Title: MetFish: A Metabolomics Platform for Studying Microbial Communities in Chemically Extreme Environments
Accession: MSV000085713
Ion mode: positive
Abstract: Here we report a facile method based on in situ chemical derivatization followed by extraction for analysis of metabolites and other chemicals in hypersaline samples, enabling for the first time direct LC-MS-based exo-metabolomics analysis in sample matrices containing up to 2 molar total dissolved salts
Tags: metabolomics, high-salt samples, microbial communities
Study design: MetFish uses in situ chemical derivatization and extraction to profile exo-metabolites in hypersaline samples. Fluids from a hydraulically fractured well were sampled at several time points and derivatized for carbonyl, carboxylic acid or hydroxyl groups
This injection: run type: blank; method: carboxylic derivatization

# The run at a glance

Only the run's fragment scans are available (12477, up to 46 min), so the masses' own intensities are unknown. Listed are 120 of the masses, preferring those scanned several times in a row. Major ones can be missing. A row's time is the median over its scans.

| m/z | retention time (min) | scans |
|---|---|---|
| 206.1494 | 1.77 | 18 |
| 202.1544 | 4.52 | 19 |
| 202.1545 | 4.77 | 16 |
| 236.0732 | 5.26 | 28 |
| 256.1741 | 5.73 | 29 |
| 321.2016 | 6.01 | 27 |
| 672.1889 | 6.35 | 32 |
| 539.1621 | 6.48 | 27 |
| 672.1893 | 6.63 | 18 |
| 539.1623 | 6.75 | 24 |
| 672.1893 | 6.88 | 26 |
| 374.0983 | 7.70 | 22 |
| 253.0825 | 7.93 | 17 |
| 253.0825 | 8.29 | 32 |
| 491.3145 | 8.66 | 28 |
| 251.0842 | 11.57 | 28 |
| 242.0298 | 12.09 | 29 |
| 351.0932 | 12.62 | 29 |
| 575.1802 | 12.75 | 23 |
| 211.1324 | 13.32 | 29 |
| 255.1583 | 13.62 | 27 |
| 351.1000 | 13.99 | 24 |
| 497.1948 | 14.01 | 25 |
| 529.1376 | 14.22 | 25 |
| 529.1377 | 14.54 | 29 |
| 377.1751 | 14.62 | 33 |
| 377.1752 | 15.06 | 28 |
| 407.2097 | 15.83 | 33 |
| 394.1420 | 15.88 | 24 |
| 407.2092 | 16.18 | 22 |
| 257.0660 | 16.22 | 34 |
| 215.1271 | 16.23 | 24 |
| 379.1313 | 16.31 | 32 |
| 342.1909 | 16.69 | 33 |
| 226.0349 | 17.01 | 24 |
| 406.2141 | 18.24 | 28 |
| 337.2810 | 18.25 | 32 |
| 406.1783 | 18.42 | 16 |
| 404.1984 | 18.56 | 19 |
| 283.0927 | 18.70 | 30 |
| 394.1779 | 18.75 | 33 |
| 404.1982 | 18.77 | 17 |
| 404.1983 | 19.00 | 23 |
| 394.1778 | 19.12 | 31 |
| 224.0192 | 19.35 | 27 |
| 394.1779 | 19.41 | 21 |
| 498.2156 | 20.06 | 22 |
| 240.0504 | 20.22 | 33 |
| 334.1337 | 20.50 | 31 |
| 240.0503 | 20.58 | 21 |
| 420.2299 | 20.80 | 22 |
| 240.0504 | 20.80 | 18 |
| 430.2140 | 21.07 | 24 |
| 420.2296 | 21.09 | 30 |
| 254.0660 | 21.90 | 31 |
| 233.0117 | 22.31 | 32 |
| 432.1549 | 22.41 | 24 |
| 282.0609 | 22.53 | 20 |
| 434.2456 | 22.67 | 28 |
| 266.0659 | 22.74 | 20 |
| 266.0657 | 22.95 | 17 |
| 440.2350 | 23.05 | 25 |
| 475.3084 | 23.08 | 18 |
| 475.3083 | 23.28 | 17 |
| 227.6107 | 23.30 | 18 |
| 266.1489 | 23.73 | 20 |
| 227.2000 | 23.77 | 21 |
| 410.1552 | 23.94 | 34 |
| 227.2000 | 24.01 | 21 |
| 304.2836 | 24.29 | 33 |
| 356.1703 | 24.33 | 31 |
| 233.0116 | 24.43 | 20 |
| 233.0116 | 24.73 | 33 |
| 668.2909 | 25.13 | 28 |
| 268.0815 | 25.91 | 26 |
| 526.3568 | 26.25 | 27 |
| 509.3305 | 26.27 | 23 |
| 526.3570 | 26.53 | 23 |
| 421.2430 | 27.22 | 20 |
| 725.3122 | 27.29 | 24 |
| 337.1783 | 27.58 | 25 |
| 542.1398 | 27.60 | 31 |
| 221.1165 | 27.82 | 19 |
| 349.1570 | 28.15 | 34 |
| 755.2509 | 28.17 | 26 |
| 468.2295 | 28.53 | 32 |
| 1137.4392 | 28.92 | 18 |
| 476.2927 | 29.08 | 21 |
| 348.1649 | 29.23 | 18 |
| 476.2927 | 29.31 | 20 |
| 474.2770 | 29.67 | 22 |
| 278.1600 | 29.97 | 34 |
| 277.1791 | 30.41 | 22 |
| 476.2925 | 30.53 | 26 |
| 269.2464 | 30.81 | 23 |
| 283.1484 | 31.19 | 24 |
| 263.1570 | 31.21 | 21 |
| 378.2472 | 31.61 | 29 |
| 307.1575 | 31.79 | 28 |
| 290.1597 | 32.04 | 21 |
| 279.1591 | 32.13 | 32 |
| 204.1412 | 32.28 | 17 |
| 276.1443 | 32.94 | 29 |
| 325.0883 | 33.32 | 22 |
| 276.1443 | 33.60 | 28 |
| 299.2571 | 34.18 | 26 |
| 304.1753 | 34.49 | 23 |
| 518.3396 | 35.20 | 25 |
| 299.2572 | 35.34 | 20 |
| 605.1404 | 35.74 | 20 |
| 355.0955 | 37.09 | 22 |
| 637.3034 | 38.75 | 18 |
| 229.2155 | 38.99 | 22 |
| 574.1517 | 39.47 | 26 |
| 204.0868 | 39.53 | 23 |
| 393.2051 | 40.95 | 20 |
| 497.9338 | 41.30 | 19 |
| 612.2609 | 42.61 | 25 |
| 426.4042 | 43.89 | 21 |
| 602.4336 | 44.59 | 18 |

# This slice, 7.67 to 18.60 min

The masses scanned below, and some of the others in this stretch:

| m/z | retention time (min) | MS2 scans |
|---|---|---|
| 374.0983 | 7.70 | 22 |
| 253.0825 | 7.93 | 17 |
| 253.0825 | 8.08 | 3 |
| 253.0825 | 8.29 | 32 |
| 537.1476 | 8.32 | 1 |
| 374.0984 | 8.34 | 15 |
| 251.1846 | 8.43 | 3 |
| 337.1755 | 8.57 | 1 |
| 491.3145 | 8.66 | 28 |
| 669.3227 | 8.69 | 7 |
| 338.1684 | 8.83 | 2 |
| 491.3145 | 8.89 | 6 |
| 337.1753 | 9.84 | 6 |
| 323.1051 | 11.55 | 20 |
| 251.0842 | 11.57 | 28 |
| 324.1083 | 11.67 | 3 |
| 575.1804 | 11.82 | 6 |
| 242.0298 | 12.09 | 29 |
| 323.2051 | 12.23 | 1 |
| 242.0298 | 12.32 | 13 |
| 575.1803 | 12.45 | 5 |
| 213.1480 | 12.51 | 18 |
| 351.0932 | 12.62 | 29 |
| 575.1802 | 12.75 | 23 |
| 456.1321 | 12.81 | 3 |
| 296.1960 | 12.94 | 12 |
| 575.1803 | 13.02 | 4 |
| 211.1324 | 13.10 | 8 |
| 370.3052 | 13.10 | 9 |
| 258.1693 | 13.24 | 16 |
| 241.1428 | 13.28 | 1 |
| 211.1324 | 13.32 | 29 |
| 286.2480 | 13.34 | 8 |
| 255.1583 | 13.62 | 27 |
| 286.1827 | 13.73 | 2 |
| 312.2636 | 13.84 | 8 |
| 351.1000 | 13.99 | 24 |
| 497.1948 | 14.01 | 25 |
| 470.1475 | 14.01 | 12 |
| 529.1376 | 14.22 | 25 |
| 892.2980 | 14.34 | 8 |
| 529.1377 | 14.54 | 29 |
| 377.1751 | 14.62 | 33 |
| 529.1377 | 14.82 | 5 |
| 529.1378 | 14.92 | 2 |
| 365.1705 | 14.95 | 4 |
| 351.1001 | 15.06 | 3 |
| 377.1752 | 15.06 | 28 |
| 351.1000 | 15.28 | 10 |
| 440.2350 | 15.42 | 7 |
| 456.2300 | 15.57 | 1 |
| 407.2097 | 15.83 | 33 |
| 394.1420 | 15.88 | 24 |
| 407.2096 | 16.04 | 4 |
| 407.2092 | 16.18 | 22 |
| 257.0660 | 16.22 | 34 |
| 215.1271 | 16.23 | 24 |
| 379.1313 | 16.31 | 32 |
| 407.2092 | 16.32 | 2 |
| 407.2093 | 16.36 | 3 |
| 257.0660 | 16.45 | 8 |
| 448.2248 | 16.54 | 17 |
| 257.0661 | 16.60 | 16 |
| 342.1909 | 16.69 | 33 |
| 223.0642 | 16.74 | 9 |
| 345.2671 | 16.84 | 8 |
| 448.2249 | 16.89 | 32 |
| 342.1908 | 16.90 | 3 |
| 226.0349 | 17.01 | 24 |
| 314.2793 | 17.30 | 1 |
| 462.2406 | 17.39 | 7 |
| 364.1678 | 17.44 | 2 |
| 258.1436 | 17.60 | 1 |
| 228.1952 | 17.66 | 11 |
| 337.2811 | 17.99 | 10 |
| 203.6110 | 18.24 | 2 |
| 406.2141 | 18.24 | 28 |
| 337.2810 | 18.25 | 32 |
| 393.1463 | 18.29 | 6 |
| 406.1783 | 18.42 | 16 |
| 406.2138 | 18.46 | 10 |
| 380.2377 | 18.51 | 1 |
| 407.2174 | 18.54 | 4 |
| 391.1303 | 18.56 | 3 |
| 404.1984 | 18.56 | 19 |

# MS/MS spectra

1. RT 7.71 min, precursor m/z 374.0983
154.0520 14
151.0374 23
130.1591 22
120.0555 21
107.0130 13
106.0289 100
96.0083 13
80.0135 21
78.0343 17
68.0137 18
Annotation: Candidate ion formulas, none certain: C18H20N3O2S2+ 0.72. The first would be C18H19N3O2S2 as [M+H]+. If C18H20N3O2S2+: fragment formulas: 120.0555 C6H6N3+, 106.0289 C6H4NO+, 96.0083 C4H2NO2+, 80.0135 C4H2NO+, 78.0343 C5H4N+, 68.0137 C3H2NO+.

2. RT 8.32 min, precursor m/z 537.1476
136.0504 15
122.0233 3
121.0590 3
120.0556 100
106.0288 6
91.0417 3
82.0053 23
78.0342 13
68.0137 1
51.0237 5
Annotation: Tentative composition C24H17N12O4+.
Candidates for C12H8N6O2 [2M+H]+, with the chance of each: O=[N+]([O-])c1ccccc1N=Nn1nnc2ccccc21 (in silico): 13%; 5-(benzotriazol-1-yloxy)-2H-benzotriazol-4-ol, Oc1c(On2nnc3ccccc32)ccc2n[nH]nc12: 12%; none of these: 75%
Peak formulas, by exact mass: 51.0237 C4H3+; 78.0342 C5H4N+; 82.0053 C4H2O2+•; 106.0288 C6H4NO+; 120.0556 C6H6N3+; 136.0504 C6H6N3O+

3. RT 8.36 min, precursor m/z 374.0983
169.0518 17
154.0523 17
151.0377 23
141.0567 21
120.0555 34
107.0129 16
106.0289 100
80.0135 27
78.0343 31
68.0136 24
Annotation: Small ions: 120.0555 C6H6N3+, 80.0135 C4H2NO+, 78.0343 C5H4N+, 68.0136 C3H2NO+.

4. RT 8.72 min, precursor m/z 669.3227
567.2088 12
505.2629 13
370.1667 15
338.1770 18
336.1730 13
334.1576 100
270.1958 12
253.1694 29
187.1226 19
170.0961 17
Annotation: Tentative composition C34H49N6O4S2+.
Peak formulas, by exact mass: 170.0961 C12H12N+; 187.1226 C12H15N2+; 270.1958 C17H24N3+; 338.1770 C18H28NO3S+; 567.2088 C29H35N4O4S2+

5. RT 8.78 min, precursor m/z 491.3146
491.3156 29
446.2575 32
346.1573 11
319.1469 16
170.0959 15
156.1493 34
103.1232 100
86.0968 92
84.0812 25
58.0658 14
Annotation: Ion C25H43N6O2S+, likely [M+H]+ of C25H42N6O2S; structure open.
Candidates for C25H42N6O2S [M+H]+, with the chance of each: CCNC(=NCCCCCNS(=O)(=O)c1cccc2c(N(C)C)cccc12)NCCCN(C)C (in silico): 21%; none of these: 79%
Peak formulas, by exact mass: 58.0658 C3H8N+; 84.0812 C5H10N+; 86.0968 C5H12N+; 103.1232 C5H15N2+; 156.1493 C8H18N3+; 170.0959 C12H12N+; 319.1469 C17H23N2O2S+; 346.1573 C18H24N3O2S+; 446.2575 C23H36N5O2S+ (C2H7N lost); 491.3156 C25H43N6O2S+ (precursor)

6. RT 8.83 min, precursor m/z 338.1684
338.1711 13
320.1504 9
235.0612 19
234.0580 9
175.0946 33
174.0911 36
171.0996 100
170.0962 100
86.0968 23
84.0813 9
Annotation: Small ions: 170.0962 C12H12N+, 86.0968 C5H12N+, 84.0813 C5H10N+. Candidate ion formulas, none certain: C16H24N3O5+ 0.27.

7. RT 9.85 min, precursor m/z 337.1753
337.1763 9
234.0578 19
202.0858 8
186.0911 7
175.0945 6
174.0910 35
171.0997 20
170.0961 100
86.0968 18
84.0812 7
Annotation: [M+H]+ of C17H25N3O2S, probably Dansylcadaverine, CN(C)c1cccc2c(S(=O)(=O)NCCCCCN)cccc12. What was isolated is the M+1 isotope of that ion.

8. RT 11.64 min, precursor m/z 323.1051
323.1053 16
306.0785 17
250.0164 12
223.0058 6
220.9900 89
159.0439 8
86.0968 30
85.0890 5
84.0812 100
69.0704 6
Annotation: Tentative composition C15H19N2O4S+.
Peak formulas, by exact mass: 69.0704 C5H9+; 84.0812 C5H10N+; 86.0968 C5H12N+; 159.0439 C10H7O2+; 223.0058 C10H7O4S+; 250.0164 C11H8NO4S+ (C4H11N lost); 306.0785 C15H16NO4S+ (NH3 lost); 323.1053 C15H19N2O4S+ (precursor)

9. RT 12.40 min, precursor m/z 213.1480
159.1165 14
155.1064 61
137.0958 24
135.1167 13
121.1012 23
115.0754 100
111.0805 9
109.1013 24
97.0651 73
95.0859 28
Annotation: The ion is C12H21O3+.
Peak formulas, by exact mass: 95.0859 C7H11+; 97.0651 C6H9O+; 109.1013 C8H13+; 111.0805 C7H11O+; 115.0754 C6H11O2+ (C6H10O lost); 121.1012 C9H13+ (C3H8O3 lost); 135.1167 C10H15+ (C2H6O3 lost); 137.0958 C9H13O+ (C3H8O2 lost); 155.1064 C9H15O2+ (C3H6O lost); 159.1165 C12H15+ (3 H2O lost)

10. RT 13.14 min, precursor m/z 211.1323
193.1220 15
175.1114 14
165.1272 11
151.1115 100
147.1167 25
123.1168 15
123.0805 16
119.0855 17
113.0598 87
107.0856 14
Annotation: The ion is C12H19O3+.
Peak formulas, by exact mass: 107.0856 C8H11+; 113.0598 C6H9O2+ (C6H10O lost); 119.0855 C9H11+ (C3H8O3 lost); 123.0805 C8H11O+ (C4H8O2 lost); 123.1168 C9H15+ (C3H4O3 lost); 147.1167 C11H15+ (CH2O2 + H2O lost); 151.1115 C10H15O+ (C2H4O2 lost); 165.1272 C11H17O+ (CH2O2 lost); 175.1114 C12H15O+ (2 H2O lost); 193.1220 C12H17O2+ (H2O lost)

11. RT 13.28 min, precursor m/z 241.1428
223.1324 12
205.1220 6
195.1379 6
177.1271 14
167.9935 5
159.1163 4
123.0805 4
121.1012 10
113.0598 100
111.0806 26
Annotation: Ion C13H21O4+, likely [M+H]+ of C13H20O4; structure open.
Peak formulas, by exact mass: 111.0806 C7H11O+; 113.0598 C6H9O2+; 121.1012 C9H13+; 159.1163 C12H15+; 177.1271 C12H17O+ (CH2O2 + H2O lost); 195.1379 C12H19O2+ (CH2O2 lost); 205.1220 C13H17O2+ (2 H2O lost); 223.1324 C13H19O3+ (H2O lost)

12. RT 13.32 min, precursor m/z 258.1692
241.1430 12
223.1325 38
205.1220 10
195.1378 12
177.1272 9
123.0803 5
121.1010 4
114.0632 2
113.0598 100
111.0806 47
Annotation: Appears at about the same time as scan 11, and together they fit one molecule, C13H20O4, as [M+H]+ there and [M+NH4]+ here. So this ion is probably C13H24NO4+.
Peak formulas, by exact mass: 111.0806 C7H11O+; 113.0598 C6H9O2+; 121.1010 C9H13+; 123.0803 C8H11O+; 177.1272 C12H17O+; 195.1378 C12H19O2+ (CH5NO2 lost); 205.1220 C13H17O2+ (2 H2O + NH3 lost); 223.1325 C13H19O3+ (H2O + NH3 lost); 241.1430 C13H21O4+ (NH3 lost)

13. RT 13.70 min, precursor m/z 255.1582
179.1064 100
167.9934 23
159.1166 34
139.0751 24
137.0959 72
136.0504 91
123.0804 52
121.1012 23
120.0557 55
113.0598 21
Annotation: Ion C14H23O4+, likely [M+H]+ of C14H22O4; structure open.
Peak formulas, by exact mass: 113.0598 C6H9O2+; 121.1012 C9H13+; 123.0804 C8H11O+; 137.0959 C9H13O+; 139.0751 C8H11O2+; 159.1166 C12H15+; 179.1064 C11H15O2+ (C3H8O2 lost)

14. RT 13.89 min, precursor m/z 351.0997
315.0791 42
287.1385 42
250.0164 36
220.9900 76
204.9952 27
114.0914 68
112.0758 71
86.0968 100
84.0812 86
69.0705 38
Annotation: Ion C16H19N2O5S+, likely [M+H]+ of C16H18N2O5S; structure open. Likely class: Naphthalenes.
Peak formulas, by exact mass: 69.0705 C5H9+; 84.0812 C5H10N+; 86.0968 C5H12N+; 112.0758 C6H10NO+; 114.0914 C6H12NO+; 250.0164 C11H8NO4S+; 287.1385 C16H19N2O3+ (O2S lost); 315.0791 C16H15N2O3S+ (2 H2O lost)

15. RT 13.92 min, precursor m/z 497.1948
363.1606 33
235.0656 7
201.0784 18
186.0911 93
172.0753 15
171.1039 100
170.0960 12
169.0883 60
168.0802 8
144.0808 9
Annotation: Small ions: 170.0960 C12H12N+, 144.0808 C10H10N+.

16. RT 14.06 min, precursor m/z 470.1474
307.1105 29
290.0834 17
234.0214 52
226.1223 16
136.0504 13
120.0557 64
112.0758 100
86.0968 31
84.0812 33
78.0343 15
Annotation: Tentative composition C22H24N5O5S+.
Peak formulas, by exact mass: 78.0343 C5H4N+; 84.0812 C5H10N+; 86.0968 C5H12N+; 112.0758 C6H10NO+; 120.0557 C6H6N3+; 136.0504 C6H6N3O+; 234.0214 C11H8NO3S+; 307.1105 C15H19N2O3S+

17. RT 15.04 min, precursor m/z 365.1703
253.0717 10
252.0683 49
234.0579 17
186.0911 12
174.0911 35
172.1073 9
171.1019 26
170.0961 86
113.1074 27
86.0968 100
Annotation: Small ions: 170.0961 C12H12N+, 113.1074 C6H13N2+, 86.0968 C5H12N+.

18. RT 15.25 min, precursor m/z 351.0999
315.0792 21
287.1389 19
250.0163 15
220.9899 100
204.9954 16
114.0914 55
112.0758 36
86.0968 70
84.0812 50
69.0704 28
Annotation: Ion C16H19N2O5S+, likely [M+H]+ of C16H18N2O5S; structure open. Likely class: Naphthalenes.
Peak formulas, by exact mass: 69.0704 C5H9+; 84.0812 C5H10N+; 86.0968 C5H12N+; 112.0758 C6H10NO+; 114.0914 C6H12NO+; 250.0163 C11H8NO4S+; 287.1389 C16H19N2O3+ (O2S lost); 315.0792 C16H15N2O3S+ (2 H2O lost)

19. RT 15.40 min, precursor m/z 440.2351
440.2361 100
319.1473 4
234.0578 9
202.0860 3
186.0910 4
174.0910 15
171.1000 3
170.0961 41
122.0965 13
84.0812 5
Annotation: Ion C25H34N3O2S+, likely [M+H]+ of C25H33N3O2S; structure open. Likely class: Naphthalenes.
Peak formulas, by exact mass: 84.0812 C5H10N+; 122.0965 C8H12N+; 170.0961 C12H12N+; 174.0910 C11H12NO+; 186.0910 C12H12NO+; 202.0860 C12H12NO2+; 234.0578 C12H12NO2S+; 319.1473 C17H23N2O2S+; 440.2361 C25H34N3O2S+ (precursor)

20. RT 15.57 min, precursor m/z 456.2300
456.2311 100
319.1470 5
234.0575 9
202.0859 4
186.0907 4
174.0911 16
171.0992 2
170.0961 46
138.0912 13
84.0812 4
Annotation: Tentative composition C25H34N3O3S+.
Peak formulas, by exact mass: 84.0812 C5H10N+; 138.0912 C8H12NO+; 170.0961 C12H12N+; 174.0911 C11H12NO+; 186.0907 C12H12NO+; 202.0859 C12H12NO2+; 234.0575 C12H12NO2S+; 319.1470 C17H23N2O2S+; 456.2311 C25H34N3O3S+ (precursor)

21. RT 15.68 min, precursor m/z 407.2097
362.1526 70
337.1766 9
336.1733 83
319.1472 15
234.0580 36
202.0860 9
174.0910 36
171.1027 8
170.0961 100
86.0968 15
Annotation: Ion C20H31N4O3S+, likely [M+H]+ of C20H30N4O3S; structure open. Likely class: Naphthalenes.
Candidates for C20H30N4O3S [M+H]+, with the chance of each: CCNC(=O)NCCCCCNS(=O)(=O)c1cccc2c(N(C)C)cccc12 (in silico): 21%; none of these: 79%
Peak formulas, by exact mass: 86.0968 C5H12N+; 170.0961 C12H12N+; 174.0910 C11H12NO+; 202.0860 C12H12NO2+; 234.0580 C12H12NO2S+; 319.1472 C17H23N2O2S+ (C3H8N2O lost); 336.1733 C17H26N3O2S+ (C3H5NO lost); 362.1526 C18H24N3O3S+ (C2H7N lost)

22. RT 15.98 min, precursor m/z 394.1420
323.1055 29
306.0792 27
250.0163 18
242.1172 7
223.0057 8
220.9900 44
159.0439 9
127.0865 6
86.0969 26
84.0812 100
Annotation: Tentative composition C18H24N3O5S+.
Candidates for C18H23N3O5S [M+H]+, with the chance of each: CCNC(=O)NCCCCCNS(=O)(=O)C1=CC(=O)c2ccccc2C1=O (in silico): 10%; none of these: 90%
Peak formulas, by exact mass: 84.0812 C5H10N+; 86.0969 C5H12N+; 127.0865 C6H11N2O+; 159.0439 C10H7O2+; 223.0057 C10H7O4S+; 250.0163 C11H8NO4S+; 306.0792 C15H16NO4S+ (C3H8N2O lost); 323.1055 C15H19N2O4S+ (C3H5NO lost)

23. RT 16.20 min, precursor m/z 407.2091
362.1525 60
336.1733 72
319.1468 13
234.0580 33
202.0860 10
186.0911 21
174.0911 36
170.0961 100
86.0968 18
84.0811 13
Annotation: Ion C20H31N4O3S+, likely [M+H]+ of C20H30N4O3S; structure open. Likely class: Naphthalenes.
Candidates for C20H30N4O3S [M+H]+, with the chance of each: CCNC(=O)NCCCCCNS(=O)(=O)c1cccc2c(N(C)C)cccc12 (in silico): 21%; none of these: 79%
Peak formulas, by exact mass: 84.0811 C5H10N+; 86.0968 C5H12N+; 170.0961 C12H12N+; 174.0911 C11H12NO+; 186.0911 C12H12NO+; 202.0860 C12H12NO2+; 234.0580 C12H12NO2S+; 319.1468 C17H23N2O2S+ (C3H8N2O lost); 336.1733 C17H26N3O2S+ (C3H5NO lost); 362.1525 C18H24N3O3S+ (C2H7N lost)

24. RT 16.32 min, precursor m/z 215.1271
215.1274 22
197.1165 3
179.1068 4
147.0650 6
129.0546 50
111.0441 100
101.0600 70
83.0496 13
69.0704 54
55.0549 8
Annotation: Ion C11H19O4+, likely [M+H]+ of C11H18O4; structure open.
Candidates for C11H18O4 [M+H]+, with the chance of each: 3,3-dimethyl-1,5-dioxacycloundecane-6,11-dione, CC1(C)COC(=O)CCCCC(=O)OC1: 9%; 1,7-dioxacyclotridecane-8,13-dione, O=C1CCCCC(=O)OCCCCCO1: 9%; none of these: 82%
Peak formulas, by exact mass: 55.0549 C4H7+; 69.0704 C5H9+; 83.0496 C5H7O+; 101.0600 C5H9O2+; 111.0441 C6H7O2+; 129.0546 C6H9O3+ (C5H10O lost); 147.0650 C6H11O4+ (C5H8 lost); 215.1274 C11H19O4+ (precursor)

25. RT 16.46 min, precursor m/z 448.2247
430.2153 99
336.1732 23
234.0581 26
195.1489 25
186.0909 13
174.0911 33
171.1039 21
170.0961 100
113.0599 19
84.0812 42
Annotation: Ion C23H34N3O4S+, likely [M+H]+ of C23H33N3O4S; structure open. Likely class: Naphthalenes.
Candidates for C23H33N3O4S [M+H]+, with the chance of each: CC(=O)CCCC(=O)NCCCCCNS(=O)(=O)c1cccc2c(N(C)C)cccc12 (in silico): 21%; none of these: 79%
Peak formulas, by exact mass: 84.0812 C5H10N+; 113.0599 C6H9O2+; 170.0961 C12H12N+; 171.1039 C12H13N+•; 174.0911 C11H12NO+; 186.0909 C12H12NO+; 195.1489 C11H19N2O+; 234.0581 C12H12NO2S+; 336.1732 C17H26N3O2S+; 430.2153 C23H32N3O3S+ (H2O lost)

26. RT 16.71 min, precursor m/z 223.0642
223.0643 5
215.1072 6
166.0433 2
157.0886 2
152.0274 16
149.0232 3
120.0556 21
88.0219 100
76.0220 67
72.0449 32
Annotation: Tentative composition C9H11N4OS+.
Candidates for C9H10N4OS [M+H]+, with the chance of each: CN(C)C(=S)On1nnc2ccccc21 (in silico): 16%; none of these: 84%
Peak formulas, by exact mass: 72.0449 C3H6NO+; 76.0220 C2H6NS+; 88.0219 C3H6NS+; 120.0556 C6H6N3+; 152.0274 C6H6N3S+ (C3H5NO lost); 223.0643 C9H11N4OS+ (precursor)

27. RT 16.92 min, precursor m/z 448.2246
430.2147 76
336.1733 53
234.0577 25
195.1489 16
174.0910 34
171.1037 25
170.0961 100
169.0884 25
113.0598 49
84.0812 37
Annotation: Ion C23H34N3O4S+, likely [M+H]+ of C23H33N3O4S; structure open. Likely class: Naphthalenes.
Candidates for C23H33N3O4S [M+H]+, with the chance of each: CC(=O)CCCC(=O)NCCCCCNS(=O)(=O)c1cccc2c(N(C)C)cccc12 (in silico): 21%; none of these: 79%
Peak formulas, by exact mass: 84.0812 C5H10N+; 113.0598 C6H9O2+; 169.0884 C12H11N+•; 170.0961 C12H12N+; 171.1037 C12H13N+•; 174.0910 C11H12NO+; 195.1489 C11H19N2O+; 234.0577 C12H12NO2S+; 336.1733 C17H26N3O2S+; 430.2147 C23H32N3O3S+ (H2O lost)

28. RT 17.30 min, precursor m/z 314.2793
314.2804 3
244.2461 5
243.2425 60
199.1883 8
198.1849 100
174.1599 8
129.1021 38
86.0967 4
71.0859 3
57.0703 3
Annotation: Small ions: 174.1599 C8H20N3O+, 129.1021 C6H13N2O+. Candidate ion formulas, none certain: C17H36N3O2+ 0.35.

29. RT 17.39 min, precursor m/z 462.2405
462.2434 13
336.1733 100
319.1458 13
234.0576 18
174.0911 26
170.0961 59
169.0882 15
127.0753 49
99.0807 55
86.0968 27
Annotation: Small ions: 170.0961 C12H12N+, 127.0753 C7H11O2+, 99.0807 C6H11O+, 86.0968 C5H12N+. Candidate ion formulas, none certain: C24H36N3O4S+ 0.44.

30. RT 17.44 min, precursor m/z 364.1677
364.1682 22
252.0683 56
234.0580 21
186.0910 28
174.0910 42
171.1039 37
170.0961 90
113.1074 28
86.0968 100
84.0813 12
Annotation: Tentatively CN(C)c1cccc2c(S(=O)(=O)NCCCCCC(N)=O)cccc12 or a related isomer (C18H25N3O3S, [M+H]+). Likely class: Naphthalenes.
Peak formulas, by exact mass: 84.0813 C5H10N+; 86.0968 C5H12N+; 113.1074 C6H13N2+; 170.0961 C12H12N+; 171.1039 C12H13N+•; 174.0910 C11H12NO+; 186.0910 C12H12NO+; 234.0580 C12H12NO2S+; 252.0683 C12H14NO3S+; 364.1682 C18H26N3O3S+ (precursor)

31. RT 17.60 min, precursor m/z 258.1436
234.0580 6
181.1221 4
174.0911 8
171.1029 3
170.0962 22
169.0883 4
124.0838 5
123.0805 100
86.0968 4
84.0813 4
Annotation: Small ions: 123.0805 C8H11O+. Candidate ion formulas, none certain: C11H20N3O4+ 0.46.

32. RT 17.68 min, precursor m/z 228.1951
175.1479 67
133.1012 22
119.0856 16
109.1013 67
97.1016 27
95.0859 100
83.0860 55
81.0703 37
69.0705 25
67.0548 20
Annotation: The ion is C13H26NO2+. Likely class: Fatty Acyls.
Peak formulas, by exact mass: 67.0548 C5H7+; 69.0705 C5H9+; 81.0703 C6H9+; 83.0860 C6H11+; 95.0859 C7H11+; 97.1016 C7H13+; 109.1013 C8H13+; 119.0856 C9H11+; 133.1012 C10H13+; 175.1479 C13H19+ (2 H2O + NH3 lost)

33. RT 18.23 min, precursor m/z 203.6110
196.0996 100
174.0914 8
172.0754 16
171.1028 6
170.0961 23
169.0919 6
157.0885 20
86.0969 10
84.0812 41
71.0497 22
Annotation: No annotation.

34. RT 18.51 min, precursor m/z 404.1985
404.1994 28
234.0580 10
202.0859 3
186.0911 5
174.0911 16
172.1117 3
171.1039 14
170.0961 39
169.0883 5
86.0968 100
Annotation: Ion C21H30N3O3S+, likely [M+H]+ of C21H29N3O3S; structure open.
Candidates for C21H29N3O3S [M+H]+, with the chance of each: CN(C)c1cccc2c(S(=O)(=O)NCCCCCNC(=O)C3CC3)cccc12 (in silico): 15%; none of these: 85%
Peak formulas, by exact mass: 86.0968 C5H12N+; 170.0961 C12H12N+; 171.1039 C12H13N+•; 174.0911 C11H12NO+; 186.0911 C12H12NO+; 234.0580 C12H12NO2S+; 404.1994 C21H30N3O3S+ (precursor)

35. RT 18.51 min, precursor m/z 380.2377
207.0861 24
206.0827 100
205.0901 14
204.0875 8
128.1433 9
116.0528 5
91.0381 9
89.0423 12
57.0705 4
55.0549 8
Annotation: Small ions: 128.1433 C8H18N+, 55.0549 C4H7+.

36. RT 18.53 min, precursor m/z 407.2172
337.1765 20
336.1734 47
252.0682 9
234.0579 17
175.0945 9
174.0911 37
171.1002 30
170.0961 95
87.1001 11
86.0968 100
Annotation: Ion C21H32N3O3S+, likely [M+H]+ of C21H31N3O3S; structure open. What was isolated is the M+1 isotope of that ion.

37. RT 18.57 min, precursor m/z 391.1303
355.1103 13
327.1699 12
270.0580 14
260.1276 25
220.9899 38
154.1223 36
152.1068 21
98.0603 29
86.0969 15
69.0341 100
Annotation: Ion C19H23N2O5S+, likely [M+H]+ of C19H22N2O5S; structure open.
Peak formulas, by exact mass: 69.0341 C4H5O+; 86.0969 C5H12N+; 98.0603 C5H8NO+; 152.1068 C9H14NO+; 154.1223 C9H16NO+; 260.1276 C15H18NO3+; 270.0580 C15H12NO2S+; 327.1699 C19H23N2O3+ (O2S lost); 355.1103 C19H19N2O3S+ (2 H2O lost)

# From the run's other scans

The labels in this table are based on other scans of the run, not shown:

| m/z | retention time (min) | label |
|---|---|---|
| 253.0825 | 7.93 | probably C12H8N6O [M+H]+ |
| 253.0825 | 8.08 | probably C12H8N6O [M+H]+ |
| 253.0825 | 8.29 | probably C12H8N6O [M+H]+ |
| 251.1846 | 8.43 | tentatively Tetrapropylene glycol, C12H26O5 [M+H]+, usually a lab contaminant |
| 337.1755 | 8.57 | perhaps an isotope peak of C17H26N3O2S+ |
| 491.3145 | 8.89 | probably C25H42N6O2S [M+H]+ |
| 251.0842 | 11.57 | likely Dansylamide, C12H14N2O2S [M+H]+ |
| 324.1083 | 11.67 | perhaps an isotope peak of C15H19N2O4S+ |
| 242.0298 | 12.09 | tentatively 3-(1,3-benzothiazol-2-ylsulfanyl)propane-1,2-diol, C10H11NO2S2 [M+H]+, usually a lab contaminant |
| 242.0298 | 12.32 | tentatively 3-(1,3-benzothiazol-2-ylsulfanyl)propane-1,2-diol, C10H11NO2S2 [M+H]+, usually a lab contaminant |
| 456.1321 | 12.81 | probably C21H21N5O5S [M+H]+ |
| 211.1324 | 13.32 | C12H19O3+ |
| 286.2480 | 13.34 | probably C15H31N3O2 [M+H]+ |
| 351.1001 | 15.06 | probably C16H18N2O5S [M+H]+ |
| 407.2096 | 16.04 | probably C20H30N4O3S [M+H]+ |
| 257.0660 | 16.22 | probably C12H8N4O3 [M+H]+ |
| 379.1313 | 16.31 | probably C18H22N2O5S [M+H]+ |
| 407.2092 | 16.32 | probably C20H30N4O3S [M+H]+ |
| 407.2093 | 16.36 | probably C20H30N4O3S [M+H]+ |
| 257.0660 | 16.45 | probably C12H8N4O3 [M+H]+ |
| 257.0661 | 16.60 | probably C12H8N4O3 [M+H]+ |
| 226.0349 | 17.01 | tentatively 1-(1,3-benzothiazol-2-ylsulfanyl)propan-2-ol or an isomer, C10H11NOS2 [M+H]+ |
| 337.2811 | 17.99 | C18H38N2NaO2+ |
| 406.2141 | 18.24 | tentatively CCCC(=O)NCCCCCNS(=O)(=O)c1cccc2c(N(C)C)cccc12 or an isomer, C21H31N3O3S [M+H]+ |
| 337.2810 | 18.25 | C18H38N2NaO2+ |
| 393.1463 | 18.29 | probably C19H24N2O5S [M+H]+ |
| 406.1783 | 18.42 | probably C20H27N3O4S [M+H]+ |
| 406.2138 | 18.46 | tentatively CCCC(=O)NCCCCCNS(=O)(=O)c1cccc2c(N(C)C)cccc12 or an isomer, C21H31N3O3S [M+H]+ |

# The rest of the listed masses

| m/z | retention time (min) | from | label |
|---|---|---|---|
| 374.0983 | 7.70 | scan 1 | no label |
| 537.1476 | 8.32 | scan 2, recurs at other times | tentatively C24H17N12O4+ (perhaps background, or a peak's tail) |
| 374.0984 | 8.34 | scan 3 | no label |
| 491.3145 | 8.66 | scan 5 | probably C25H42N6O2S [M+H]+ |
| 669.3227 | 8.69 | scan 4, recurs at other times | tentatively C34H49N6O4S2+ (perhaps background, or a peak's tail) |
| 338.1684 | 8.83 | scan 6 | no label |
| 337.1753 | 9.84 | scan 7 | perhaps an isotope peak of C17H26N3O2S+ |
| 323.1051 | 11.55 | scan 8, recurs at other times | tentatively C15H19N2O4S+ (perhaps background, or a peak's tail) |
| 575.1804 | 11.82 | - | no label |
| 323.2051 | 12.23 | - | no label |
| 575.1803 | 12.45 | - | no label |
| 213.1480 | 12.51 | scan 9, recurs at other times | C12H21O3+ (perhaps background, or a peak's tail) |
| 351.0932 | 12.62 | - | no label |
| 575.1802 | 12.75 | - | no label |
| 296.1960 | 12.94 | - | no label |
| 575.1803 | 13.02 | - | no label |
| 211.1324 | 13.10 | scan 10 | C12H19O3+ |
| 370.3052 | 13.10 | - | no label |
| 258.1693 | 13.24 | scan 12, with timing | probably [M+NH4]+ of the molecule that gives 241.1428 (C13H20O4) |
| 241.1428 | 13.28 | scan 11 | probably C13H20O4 [M+H]+ |
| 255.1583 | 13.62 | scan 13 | probably C14H22O4 [M+H]+ |
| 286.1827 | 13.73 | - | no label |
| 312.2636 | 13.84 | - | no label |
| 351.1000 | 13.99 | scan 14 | probably C16H18N2O5S [M+H]+ |
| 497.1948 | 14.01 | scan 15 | no label |
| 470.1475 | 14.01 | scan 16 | tentatively C22H24N5O5S+ |
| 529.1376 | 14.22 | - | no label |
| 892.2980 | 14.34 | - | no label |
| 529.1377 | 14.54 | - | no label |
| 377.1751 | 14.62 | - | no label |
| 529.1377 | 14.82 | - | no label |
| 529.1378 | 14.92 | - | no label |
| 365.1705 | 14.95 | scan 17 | no label |
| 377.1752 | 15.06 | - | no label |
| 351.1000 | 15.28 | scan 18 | probably C16H18N2O5S [M+H]+ |
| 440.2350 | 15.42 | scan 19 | probably C25H33N3O2S [M+H]+ |
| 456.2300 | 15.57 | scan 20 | tentatively C25H34N3O3S+ |
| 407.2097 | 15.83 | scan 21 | probably C20H30N4O3S [M+H]+ |
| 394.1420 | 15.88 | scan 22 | tentatively C18H24N3O5S+ |
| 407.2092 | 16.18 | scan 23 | probably C20H30N4O3S [M+H]+ |
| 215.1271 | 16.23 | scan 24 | probably C11H18O4 [M+H]+ |
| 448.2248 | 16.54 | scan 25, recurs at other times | probably C23H33N3O4S [M+H]+ (perhaps background, or a peak's tail) |
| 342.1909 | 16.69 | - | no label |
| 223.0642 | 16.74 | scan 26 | tentatively C9H11N4OS+ |
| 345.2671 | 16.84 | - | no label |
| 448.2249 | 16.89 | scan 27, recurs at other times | probably C23H33N3O4S [M+H]+ (perhaps background, or a peak's tail) |
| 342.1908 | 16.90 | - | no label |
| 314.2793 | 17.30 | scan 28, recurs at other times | no label (perhaps background, or a peak's tail) |
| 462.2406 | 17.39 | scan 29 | no label |
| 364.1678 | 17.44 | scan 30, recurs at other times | tentatively CN(C)c1cccc2c(S(=O)(=O)NCCCCCC(N)=O)cccc12 or an isomer, C18H25N3O3S [M+H]+ (perhaps background, or a peak's tail) |
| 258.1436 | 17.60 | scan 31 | no label |
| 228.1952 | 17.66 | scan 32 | C13H26NO2+ |
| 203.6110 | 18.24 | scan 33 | no label |
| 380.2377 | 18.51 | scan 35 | no label |
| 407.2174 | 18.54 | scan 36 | perhaps an isotope peak of C21H32N3O3S+ |
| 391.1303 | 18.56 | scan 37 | probably C19H22N2O5S [M+H]+ |
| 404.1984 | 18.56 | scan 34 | probably C21H29N3O3S [M+H]+ |

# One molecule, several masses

- At 13.28 min, 2 masses probably come from one molecule, C13H20O4: 241.1428 [M+H]+ and 258.1693 [M+NH4]+.